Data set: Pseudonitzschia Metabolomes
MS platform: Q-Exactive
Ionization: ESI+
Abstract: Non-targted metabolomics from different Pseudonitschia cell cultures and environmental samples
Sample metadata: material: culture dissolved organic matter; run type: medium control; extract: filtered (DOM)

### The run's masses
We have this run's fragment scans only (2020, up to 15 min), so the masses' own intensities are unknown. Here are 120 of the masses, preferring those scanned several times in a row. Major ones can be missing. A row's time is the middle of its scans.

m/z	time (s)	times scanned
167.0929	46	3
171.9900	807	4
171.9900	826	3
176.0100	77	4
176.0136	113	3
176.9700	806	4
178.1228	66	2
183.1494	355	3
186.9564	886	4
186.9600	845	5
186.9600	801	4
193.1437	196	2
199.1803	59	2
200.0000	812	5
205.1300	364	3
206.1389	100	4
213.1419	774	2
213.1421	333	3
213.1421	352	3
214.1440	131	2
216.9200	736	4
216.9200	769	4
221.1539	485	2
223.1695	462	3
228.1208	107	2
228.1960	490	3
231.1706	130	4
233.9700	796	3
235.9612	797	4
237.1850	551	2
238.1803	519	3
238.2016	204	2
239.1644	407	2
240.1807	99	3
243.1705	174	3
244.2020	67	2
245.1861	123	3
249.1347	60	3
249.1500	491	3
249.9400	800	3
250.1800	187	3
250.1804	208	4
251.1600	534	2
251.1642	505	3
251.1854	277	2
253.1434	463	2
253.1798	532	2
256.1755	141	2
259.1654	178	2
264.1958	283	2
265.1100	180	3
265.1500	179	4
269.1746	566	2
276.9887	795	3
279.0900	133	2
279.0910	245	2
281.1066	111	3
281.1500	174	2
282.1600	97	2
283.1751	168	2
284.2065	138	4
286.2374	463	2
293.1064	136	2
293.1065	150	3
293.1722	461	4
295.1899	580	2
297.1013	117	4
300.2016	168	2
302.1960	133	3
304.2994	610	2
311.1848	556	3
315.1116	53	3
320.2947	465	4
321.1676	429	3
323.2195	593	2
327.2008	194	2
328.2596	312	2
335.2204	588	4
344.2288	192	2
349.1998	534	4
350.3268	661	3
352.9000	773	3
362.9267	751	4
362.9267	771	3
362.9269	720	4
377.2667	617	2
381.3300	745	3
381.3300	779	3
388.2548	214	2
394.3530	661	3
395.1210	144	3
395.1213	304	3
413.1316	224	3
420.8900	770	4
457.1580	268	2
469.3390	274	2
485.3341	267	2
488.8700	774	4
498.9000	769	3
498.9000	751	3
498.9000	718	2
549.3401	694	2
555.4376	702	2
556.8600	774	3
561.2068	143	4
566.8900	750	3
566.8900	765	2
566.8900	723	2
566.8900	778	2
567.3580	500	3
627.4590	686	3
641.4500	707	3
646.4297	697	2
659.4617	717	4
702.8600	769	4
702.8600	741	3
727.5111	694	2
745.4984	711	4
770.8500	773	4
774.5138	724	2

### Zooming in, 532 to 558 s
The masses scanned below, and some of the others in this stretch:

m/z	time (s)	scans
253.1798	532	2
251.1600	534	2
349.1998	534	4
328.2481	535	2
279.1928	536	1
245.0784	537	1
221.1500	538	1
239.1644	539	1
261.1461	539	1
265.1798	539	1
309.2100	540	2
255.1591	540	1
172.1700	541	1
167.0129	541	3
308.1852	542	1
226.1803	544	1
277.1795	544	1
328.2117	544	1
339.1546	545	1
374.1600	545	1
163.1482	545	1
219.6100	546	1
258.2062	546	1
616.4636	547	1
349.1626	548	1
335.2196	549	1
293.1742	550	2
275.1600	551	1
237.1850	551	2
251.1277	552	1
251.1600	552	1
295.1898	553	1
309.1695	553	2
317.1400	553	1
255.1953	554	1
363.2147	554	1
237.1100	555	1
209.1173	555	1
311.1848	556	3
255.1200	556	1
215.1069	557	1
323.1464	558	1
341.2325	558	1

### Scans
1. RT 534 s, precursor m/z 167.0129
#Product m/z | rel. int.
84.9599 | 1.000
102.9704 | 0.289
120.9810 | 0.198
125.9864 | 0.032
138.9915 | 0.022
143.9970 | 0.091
Reads as inorganic or metal-containing ion. Confidence 0.80.

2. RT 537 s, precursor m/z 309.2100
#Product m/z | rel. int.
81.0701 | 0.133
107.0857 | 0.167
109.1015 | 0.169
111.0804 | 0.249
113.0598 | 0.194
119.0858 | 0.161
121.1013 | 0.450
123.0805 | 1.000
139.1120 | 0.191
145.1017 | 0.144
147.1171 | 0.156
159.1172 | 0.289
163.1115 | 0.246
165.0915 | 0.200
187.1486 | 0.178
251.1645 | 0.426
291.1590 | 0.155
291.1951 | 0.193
Low-mass fragments fit 159.1172 C12H15+, 147.1171 C11H15+, 145.1017 C11H13+, 121.1013 C9H13+, 119.0858 C9H11+, 109.1015 C8H13+, 107.0857 C8H11+, 81.0701 C6H9+.

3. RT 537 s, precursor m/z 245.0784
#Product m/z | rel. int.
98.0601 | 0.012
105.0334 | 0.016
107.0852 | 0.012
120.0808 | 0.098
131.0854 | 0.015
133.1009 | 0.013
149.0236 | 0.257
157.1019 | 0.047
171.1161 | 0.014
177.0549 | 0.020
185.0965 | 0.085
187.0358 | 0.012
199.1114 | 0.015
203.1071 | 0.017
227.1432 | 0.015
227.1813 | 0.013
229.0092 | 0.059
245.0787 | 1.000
Low-mass fragments fit 133.1009 C10H13+, 131.0854 C10H11+.

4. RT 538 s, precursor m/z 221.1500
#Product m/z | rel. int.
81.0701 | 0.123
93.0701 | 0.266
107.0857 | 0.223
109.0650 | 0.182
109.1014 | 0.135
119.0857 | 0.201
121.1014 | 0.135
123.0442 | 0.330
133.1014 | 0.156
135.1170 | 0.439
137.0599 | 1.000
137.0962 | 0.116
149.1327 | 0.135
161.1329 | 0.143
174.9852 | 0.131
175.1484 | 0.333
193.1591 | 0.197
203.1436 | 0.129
Low-mass fragments fit 109.1014 C8H13+, 81.0701 C6H9+.

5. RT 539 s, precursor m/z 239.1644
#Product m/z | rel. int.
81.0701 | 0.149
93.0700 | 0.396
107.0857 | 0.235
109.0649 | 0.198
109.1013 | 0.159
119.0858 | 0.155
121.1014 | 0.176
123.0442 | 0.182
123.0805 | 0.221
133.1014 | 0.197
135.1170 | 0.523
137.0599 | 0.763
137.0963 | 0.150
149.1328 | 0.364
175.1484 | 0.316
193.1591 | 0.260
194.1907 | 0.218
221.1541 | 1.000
C14H23O3+; most likely C14H22O3 as [M+H]+. No structure assigned. Confidence 0.72.
Peaks: 81.0701 C6H9+; 93.0700 C7H9+; 107.0857 C8H11+; 109.0649 C7H9O+; 109.1013 C8H13+; 119.0858 C9H11+; 121.1014 C9H13+; 123.0442 C7H7O2+; 123.0805 C8H11O+; 133.1014 C10H13+; 135.1170 C10H15+; 137.0599 C8H9O2+; 137.0963 C9H13O+; 149.1328 C11H17+ (C3H6O3 lost); 175.1484 C13H19+ (CH2O2 + H2O lost); 193.1591 C13H21O+ (CH2O2 lost); 221.1541 C14H21O2+ (H2O lost)

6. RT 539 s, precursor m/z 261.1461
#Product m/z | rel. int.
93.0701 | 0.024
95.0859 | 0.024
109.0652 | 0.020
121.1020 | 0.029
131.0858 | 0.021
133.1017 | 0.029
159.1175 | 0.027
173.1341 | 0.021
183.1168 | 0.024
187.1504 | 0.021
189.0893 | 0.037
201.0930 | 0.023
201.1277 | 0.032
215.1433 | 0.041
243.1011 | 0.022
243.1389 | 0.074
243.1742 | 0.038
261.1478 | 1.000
Appears at about the same time as scan 5, and the two masses fit one molecule, C14H22O3, as [M+H]+ there and [M+Na]+ here. That would make the ion C14H22NaO3+.
Peaks: 93.0701 C7H9+; 95.0859 C7H11+; 109.0652 C7H9O+; 121.1020 C9H13+; 131.0858 C10H11+; 133.1017 C10H13+; 159.1175 C12H15+; 183.1168 C14H15+; 189.0893 C10H14NaO2+ (C4H8O lost); 201.1277 C14H17O+; 261.1478 C14H22NaO3+ (precursor)

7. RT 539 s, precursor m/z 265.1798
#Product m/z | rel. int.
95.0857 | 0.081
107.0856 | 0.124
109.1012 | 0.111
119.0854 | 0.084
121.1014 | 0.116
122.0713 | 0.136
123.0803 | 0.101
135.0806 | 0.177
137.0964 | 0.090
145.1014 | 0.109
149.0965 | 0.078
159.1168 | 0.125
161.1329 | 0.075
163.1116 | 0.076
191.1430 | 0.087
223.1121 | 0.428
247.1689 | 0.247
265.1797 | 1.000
Ion formula C16H25O3+; adduct and structure open. Confidence 0.94.
Peaks: 95.0857 C7H11+; 107.0856 C8H11+; 109.1012 C8H13+; 119.0854 C9H11+; 121.1014 C9H13+; 123.0803 C8H11O+; 135.0806 C9H11O+; 137.0964 C9H13O+; 145.1014 C11H13+; 149.0965 C10H13O+; 159.1168 C12H15+; 161.1329 C12H17+; 163.1116 C11H15O+; 191.1430 C13H19O+ (C3H6O2 lost); 247.1689 C16H23O2+ (H2O lost); 265.1797 C16H25O3+ (precursor)

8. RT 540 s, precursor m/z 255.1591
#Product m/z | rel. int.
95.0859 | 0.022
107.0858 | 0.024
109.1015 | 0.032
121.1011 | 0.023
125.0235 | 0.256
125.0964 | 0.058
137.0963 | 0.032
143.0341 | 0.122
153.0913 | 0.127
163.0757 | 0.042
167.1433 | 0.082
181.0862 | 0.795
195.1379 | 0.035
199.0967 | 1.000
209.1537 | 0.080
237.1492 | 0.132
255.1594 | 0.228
Ion formula C14H23O4+; adduct and structure open. Confidence 0.99.
Peaks: 125.0235 C6H5O3+; 125.0964 C8H13O+; 143.0341 C6H7O4+; 153.0913 C9H13O2+; 167.1433 C11H19O+ (C3H4O3 lost); 181.0862 C10H13O3+ (C4H10O lost); 199.0967 C10H15O4+ (C4H8 lost); 209.1537 C13H21O2+ (CH2O2 lost); 237.1492 C14H21O3+ (H2O lost); 255.1594 C14H23O4+ (precursor)

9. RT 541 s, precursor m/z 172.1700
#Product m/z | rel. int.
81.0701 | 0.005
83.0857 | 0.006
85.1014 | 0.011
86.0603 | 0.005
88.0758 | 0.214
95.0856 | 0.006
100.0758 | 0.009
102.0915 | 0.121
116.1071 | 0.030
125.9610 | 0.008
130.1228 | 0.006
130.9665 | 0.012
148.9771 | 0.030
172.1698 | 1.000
C10H22NO+; most likely C10H21NO as [M+H]+. No structure assigned. Confidence 0.98.
Possible structures for C10H21NO [M+H]+ (probability): Decanamide, CCCCCCCCCC(N)=O 12%; N,N-Dimethyloctanamide, CCCCCCCC(=O)N(C)C 7%; other 81%
Peaks: 85.1014 C6H13+ (C4H9NO lost); 88.0758 C4H10NO+ (C6H12 lost); 100.0758 C5H10NO+ (C5H12 lost); 102.0915 C5H12NO+ (C5H10 lost); 116.1071 C6H14NO+ (C4H8 lost); 172.1698 C10H22NO+ (precursor)

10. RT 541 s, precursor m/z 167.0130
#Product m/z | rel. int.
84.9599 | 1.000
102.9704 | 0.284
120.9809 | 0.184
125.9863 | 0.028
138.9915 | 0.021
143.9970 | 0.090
Reads as inorganic or metal-containing ion. Confidence 0.80.

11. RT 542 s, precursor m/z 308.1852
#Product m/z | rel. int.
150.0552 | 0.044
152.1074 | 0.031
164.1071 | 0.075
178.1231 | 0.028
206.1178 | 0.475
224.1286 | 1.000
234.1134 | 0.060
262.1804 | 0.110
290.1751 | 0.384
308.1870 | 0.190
C17H26NO4+; most likely C17H25NO4 as [M+H]+. No structure assigned. Confidence 0.81.
Peaks: 150.0552 C8H8NO2+; 164.1071 C10H14NO+; 206.1178 C12H16NO2+; 224.1286 C12H18NO3+ (C5H8O lost); 234.1134 C13H16NO3+ (C4H10O lost); 262.1804 C16H24NO2+ (CH2O2 lost); 290.1751 C17H24NO3+ (H2O lost); 308.1870 C17H26NO4+ (precursor)

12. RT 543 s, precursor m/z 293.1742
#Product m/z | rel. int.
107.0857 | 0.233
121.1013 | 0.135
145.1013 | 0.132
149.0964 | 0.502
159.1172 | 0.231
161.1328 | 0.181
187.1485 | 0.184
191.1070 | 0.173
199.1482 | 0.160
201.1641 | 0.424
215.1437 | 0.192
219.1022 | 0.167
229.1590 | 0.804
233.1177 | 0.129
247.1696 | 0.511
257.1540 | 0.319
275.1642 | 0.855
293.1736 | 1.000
Ion formula C17H25O4+; adduct and structure open. Confidence 1.00.
Peaks: 107.0857 C8H11+; 121.1013 C9H13+; 145.1013 C11H13+; 149.0964 C10H13O+; 159.1172 C12H15+; 161.1328 C12H17+; 187.1485 C14H19+; 191.1070 C12H15O2+; 199.1482 C15H19+ (C2H6O4 lost); 201.1641 C15H21+ (C2H4O4 lost); 215.1437 C15H19O+ (C2H6O3 lost); 219.1022 C13H15O3+ (C4H10O lost); 229.1590 C16H21O+ (CH2O2 + H2O lost); 233.1177 C14H17O3+ (C3H8O lost); 247.1696 C16H23O2+ (CH2O2 lost); 257.1540 C17H21O2+ (2 H2O lost); 275.1642 C17H23O3+ (H2O lost); 293.1736 C17H25O4+ (precursor)

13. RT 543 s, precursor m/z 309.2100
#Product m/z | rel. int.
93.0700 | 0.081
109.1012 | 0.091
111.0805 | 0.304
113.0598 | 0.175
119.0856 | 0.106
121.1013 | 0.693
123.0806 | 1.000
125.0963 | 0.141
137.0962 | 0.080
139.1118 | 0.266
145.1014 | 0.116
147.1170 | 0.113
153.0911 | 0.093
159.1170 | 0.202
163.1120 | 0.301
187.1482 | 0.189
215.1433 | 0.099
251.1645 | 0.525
Low-mass fragments fit 159.1170 C12H15+, 147.1170 C11H15+, 145.1014 C11H13+, 121.1013 C9H13+, 119.0856 C9H11+, 109.1012 C8H13+, 93.0700 C7H9+.

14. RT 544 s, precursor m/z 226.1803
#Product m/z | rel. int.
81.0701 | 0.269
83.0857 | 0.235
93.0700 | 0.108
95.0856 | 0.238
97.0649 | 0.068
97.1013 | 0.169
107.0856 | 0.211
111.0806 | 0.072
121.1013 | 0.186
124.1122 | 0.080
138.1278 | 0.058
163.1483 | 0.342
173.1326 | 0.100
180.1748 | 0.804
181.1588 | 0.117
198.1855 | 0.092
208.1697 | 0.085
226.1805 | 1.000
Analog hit: Brassylic acid | O=C(O)CCCCCCCCCCCC(=O)O | [M+H-H2O]+ | delta -0.9840 | +HN -O. That gives C13H24NO2+. Reads as O replaced by NH (such as acid to amide). Treat the relationship as a lead only.
Peaks: 81.0701 C6H9+; 83.0857 C6H11+; 93.0700 C7H9+; 95.0856 C7H11+; 97.0649 C6H9O+; 97.1013 C7H13+; 107.0856 C8H11+; 111.0806 C7H11O+; 121.1013 C9H13+; 124.1122 C8H14N+; 138.1278 C9H16N+ (C4H8O2 lost); 163.1483 C12H19+ (CH5NO2 lost); 173.1326 C13H17+ (2 H2O + NH3 lost); 180.1748 C12H22N+ (CH2O2 lost); 181.1588 C12H21O+ (CH3NO lost); 208.1697 C13H22NO+ (H2O lost); 226.1805 C13H24NO2+ (precursor)

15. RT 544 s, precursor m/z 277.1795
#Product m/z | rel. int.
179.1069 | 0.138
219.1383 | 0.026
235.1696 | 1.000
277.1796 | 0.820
C17H25O3+; most likely C17H24O3 as [M+H]+. No structure assigned. Confidence 0.74.
Possible structures for C17H24O3 [M+H]+ (probability): (3,6-ditert-butyl-2-formylphenyl) acetate, CC(=O)Oc1c(C(C)(C)C)ccc(C(C)(C)C)c1C=O 9%; (2,6-ditert-butyl-4-formylphenyl) acetate, CC(=O)Oc1c(C(C)(C)C)cc(C=O)cc1C(C)(C)C 4%; CC(=O)OC=C1C=C(C(C)(C)C)C(=O)C(C(C)(C)C)=C1 3%; other 84%
Peaks: 179.1069 C11H15O2+ (C6H10O lost); 235.1696 C15H23O2+ (C2H2O lost); 277.1796 C17H25O3+ (precursor)

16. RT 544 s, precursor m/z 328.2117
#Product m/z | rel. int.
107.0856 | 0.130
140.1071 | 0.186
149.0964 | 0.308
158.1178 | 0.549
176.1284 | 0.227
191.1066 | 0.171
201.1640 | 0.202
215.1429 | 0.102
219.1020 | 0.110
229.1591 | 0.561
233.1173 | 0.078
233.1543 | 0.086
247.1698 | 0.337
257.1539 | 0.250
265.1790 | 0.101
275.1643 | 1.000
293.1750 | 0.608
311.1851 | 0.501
Ion formula C17H30NO5+; adduct and structure open. Confidence 1.00.
Peaks: 107.0856 C8H11+; 149.0964 C10H13O+; 158.1178 C8H16NO2+; 176.1284 C8H18NO3+; 201.1640 C15H21+; 215.1429 C15H19O+; 229.1591 C16H21O+; 233.1173 C14H17O3+; 233.1543 C15H21O2+; 247.1698 C16H23O2+; 257.1539 C17H21O2+; 275.1643 C17H23O3+ (2 H2O + NH3 lost); 293.1750 C17H25O4+ (H2O + NH3 lost); 311.1851 C17H27O5+ (NH3 lost)

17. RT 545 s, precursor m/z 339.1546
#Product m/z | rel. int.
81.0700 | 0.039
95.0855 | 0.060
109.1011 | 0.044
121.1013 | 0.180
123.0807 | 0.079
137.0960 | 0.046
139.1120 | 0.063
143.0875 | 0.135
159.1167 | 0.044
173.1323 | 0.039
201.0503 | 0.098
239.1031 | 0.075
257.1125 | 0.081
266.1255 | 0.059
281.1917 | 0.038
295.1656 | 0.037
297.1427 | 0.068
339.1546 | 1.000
Mass differences fit CO2 to 295.1656. Low-mass fragments fit 173.1323 C13H17+, 139.1120 C9H15O+, 137.0960 C9H13O+, 123.0807 C8H11O+, 121.1013 C9H13+, 109.1011 C8H13+, 95.0855 C7H11+, 81.0700 C6H9+.

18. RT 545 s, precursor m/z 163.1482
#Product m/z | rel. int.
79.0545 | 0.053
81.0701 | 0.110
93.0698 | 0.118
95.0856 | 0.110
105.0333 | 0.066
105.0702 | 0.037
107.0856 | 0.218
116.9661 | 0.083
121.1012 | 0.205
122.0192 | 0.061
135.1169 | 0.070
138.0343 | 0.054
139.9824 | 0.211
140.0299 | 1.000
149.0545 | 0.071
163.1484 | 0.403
Ion formula C12H19+; adduct and structure open. Possibly formed in the source.

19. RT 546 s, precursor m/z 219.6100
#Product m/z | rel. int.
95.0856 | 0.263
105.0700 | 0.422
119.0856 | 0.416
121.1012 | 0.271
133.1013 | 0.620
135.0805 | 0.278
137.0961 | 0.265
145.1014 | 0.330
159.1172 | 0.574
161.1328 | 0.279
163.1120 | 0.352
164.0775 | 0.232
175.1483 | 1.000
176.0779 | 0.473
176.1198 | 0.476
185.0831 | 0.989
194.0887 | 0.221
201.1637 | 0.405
Unassigned.

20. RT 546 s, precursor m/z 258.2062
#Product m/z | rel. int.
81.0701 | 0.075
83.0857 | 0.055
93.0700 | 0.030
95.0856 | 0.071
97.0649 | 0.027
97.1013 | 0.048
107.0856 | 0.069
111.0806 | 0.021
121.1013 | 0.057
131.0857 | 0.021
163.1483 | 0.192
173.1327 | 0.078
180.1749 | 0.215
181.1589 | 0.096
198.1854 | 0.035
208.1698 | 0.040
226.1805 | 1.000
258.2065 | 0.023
Ion formula C14H28NO3+; adduct and structure open. Confidence 1.00. Likely class: Fatty Acyls.
Peaks: 81.0701 C6H9+; 83.0857 C6H11+; 95.0856 C7H11+; 97.1013 C7H13+; 107.0856 C8H11+; 121.1013 C9H13+; 163.1483 C12H19+; 173.1327 C13H17+; 180.1749 C12H22N+ (C2H6O3 lost); 181.1589 C12H21O+ (C2H7NO2 lost); 226.1805 C13H24NO2+ (CH4O lost); 258.2065 C14H28NO3+ (precursor)

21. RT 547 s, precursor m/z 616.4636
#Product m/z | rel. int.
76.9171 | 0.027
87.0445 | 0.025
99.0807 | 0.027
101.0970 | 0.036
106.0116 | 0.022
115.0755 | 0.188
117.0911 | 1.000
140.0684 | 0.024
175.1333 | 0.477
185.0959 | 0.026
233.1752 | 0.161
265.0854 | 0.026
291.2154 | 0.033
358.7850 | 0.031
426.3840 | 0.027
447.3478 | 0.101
PPG (10), CC(O)COC(C)COC(C)COC(C)COC(C)COC(C)COC(C)COC(C)COC(C)COC(C)CO or a close isomer (C30H62O11, [M+NH4]+). Confidence 0.94. Likely class: Organooxygen compounds.
Possible structures for C30H62O11 [M+NH4]+ (probability): PPG (10), CC(O)COC(C)COC(C)COC(C)COC(C)COC(C)COC(C)COC(C)COC(C)COC(C)CO 47%; CC(O)COC(C)COC(C)COC(C)COC(C)COCC(C)OCC(C)OCC(C)OCC(C)OCC(C)O 10%; other 43%
Peaks: 115.0755 C6H11O2+; 117.0911 C6H13O2+; 175.1333 C9H19O3+; 233.1752 C12H25O4+

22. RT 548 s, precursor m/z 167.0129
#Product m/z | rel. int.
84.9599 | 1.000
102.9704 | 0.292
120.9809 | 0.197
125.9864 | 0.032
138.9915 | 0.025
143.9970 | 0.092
Reads as inorganic or metal-containing ion. Confidence 0.80.

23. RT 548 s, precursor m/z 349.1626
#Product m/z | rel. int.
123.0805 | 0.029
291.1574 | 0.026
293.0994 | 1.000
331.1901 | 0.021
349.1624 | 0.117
C17H26NaO6+; most likely C17H26O6 as [M+Na]+. No structure assigned. This ion alone may not settle the call. Confidence 0.70.
Peaks: 293.0994 C13H18NaO6+ (C4H8 lost); 349.1624 C17H26NaO6+ (precursor)

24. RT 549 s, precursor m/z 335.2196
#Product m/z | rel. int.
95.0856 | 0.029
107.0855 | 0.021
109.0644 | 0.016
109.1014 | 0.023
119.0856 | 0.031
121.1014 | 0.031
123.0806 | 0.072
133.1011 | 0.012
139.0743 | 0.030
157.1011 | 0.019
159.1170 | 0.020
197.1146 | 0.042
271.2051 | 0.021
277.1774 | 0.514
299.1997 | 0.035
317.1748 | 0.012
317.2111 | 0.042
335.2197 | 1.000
Best ion formula, uncertain: C18H32NaO4+. This spectrum alone may not be enough to confirm it. Confidence 0.74.
Peaks: 95.0856 C7H11+; 107.0855 C8H11+; 109.1014 C8H13+; 119.0856 C9H11+; 121.1014 C9H13+; 123.0806 C8H11O+; 197.1146 C9H18NaO3+; 277.1774 C15H26NaO3+ (C3H6O lost); 335.2197 C18H32NaO4+ (precursor)

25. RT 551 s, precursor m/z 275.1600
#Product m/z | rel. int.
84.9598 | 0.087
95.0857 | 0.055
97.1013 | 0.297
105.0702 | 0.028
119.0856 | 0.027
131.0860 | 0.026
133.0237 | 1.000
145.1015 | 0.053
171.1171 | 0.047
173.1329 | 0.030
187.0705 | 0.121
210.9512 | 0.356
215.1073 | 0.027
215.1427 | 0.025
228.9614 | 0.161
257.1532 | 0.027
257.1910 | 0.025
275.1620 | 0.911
Low-mass fragments fit 145.1015 C11H13+, 97.1013 C7H13+, 95.0857 C7H11+.

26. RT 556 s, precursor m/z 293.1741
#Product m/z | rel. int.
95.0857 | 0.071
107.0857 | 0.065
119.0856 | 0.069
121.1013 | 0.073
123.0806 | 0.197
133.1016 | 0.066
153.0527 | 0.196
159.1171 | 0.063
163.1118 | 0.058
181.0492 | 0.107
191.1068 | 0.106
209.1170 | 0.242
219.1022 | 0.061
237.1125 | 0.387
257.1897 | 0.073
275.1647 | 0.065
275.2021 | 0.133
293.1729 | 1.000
Ranked ion formulas (unconfirmed): C17H25O4+, score 0.84. Top candidate: [M+H]+ of C17H24O4. If C17H25O4+: fragments: 275.1647 C17H23O3+, 237.1125 C13H17O4+, 219.1022 C13H15O3+, 209.1170 C12H17O3+, 191.1068 C12H15O2+, 181.0492 C9H9O4+, 163.1118 C11H15O+, 159.1171 C12H15+, 133.1016 C10H13+, 123.0806 C8H11O+, 121.1013 C9H13+, 119.0856 C9H11+, 107.0857 C8H11+, 95.0857 C7H11+. Mass differences fit H2O to 275.1647, C4H8 to 237.1125.

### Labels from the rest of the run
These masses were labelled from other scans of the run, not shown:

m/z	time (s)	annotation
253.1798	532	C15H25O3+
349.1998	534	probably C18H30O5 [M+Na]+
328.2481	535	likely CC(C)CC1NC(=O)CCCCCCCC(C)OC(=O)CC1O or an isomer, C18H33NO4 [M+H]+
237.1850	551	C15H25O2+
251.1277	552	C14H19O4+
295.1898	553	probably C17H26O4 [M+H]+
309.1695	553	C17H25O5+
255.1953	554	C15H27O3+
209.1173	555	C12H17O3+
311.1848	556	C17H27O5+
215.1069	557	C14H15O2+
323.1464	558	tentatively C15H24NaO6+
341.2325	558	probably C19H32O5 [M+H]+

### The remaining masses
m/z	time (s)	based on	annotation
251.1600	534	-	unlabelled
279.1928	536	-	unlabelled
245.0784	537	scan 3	unlabelled
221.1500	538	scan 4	unlabelled
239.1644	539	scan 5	probably C14H22O3 [M+H]+
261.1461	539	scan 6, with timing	probably [M+Na]+ of the molecule that gives 239.1644 (C14H22O3)
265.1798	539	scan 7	C16H25O3+
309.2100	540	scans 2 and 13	unlabelled
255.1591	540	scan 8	C14H23O4+
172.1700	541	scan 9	probably C10H21NO [M+H]+
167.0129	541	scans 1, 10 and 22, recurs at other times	probably an inorganic or metal-containing ion (perhaps background, or a peak's tail)
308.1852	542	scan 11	probably C17H25NO4 [M+H]+
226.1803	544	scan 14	C13H24NO2+
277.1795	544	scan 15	probably C17H24O3 [M+H]+
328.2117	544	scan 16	C17H30NO5+
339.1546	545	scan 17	unlabelled
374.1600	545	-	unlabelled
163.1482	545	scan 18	probably C12H19+
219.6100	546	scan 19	unlabelled
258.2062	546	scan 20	C14H28NO3+
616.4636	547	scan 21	PPG (10) or an isomer, C30H62O11 [M+NH4]+, usually a lab contaminant
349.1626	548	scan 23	probably C17H26O6 [M+Na]+
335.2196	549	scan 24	tentatively C18H32NaO4+
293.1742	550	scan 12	C17H25O4+
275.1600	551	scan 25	unlabelled
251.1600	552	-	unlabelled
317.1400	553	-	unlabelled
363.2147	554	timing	probably [M+Na]+ of the molecule that gives 341.2325 (C19H32O5)
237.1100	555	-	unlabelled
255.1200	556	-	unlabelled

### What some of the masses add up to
- At 539 s, 2 masses probably come from one molecule, C14H22O3: 239.1644 [M+H]+ and 261.1461 [M+Na]+.
- At 558 s, 2 masses probably come from one molecule, C19H32O5: 341.2325 [M+H]+ and 363.2147 [M+Na]+.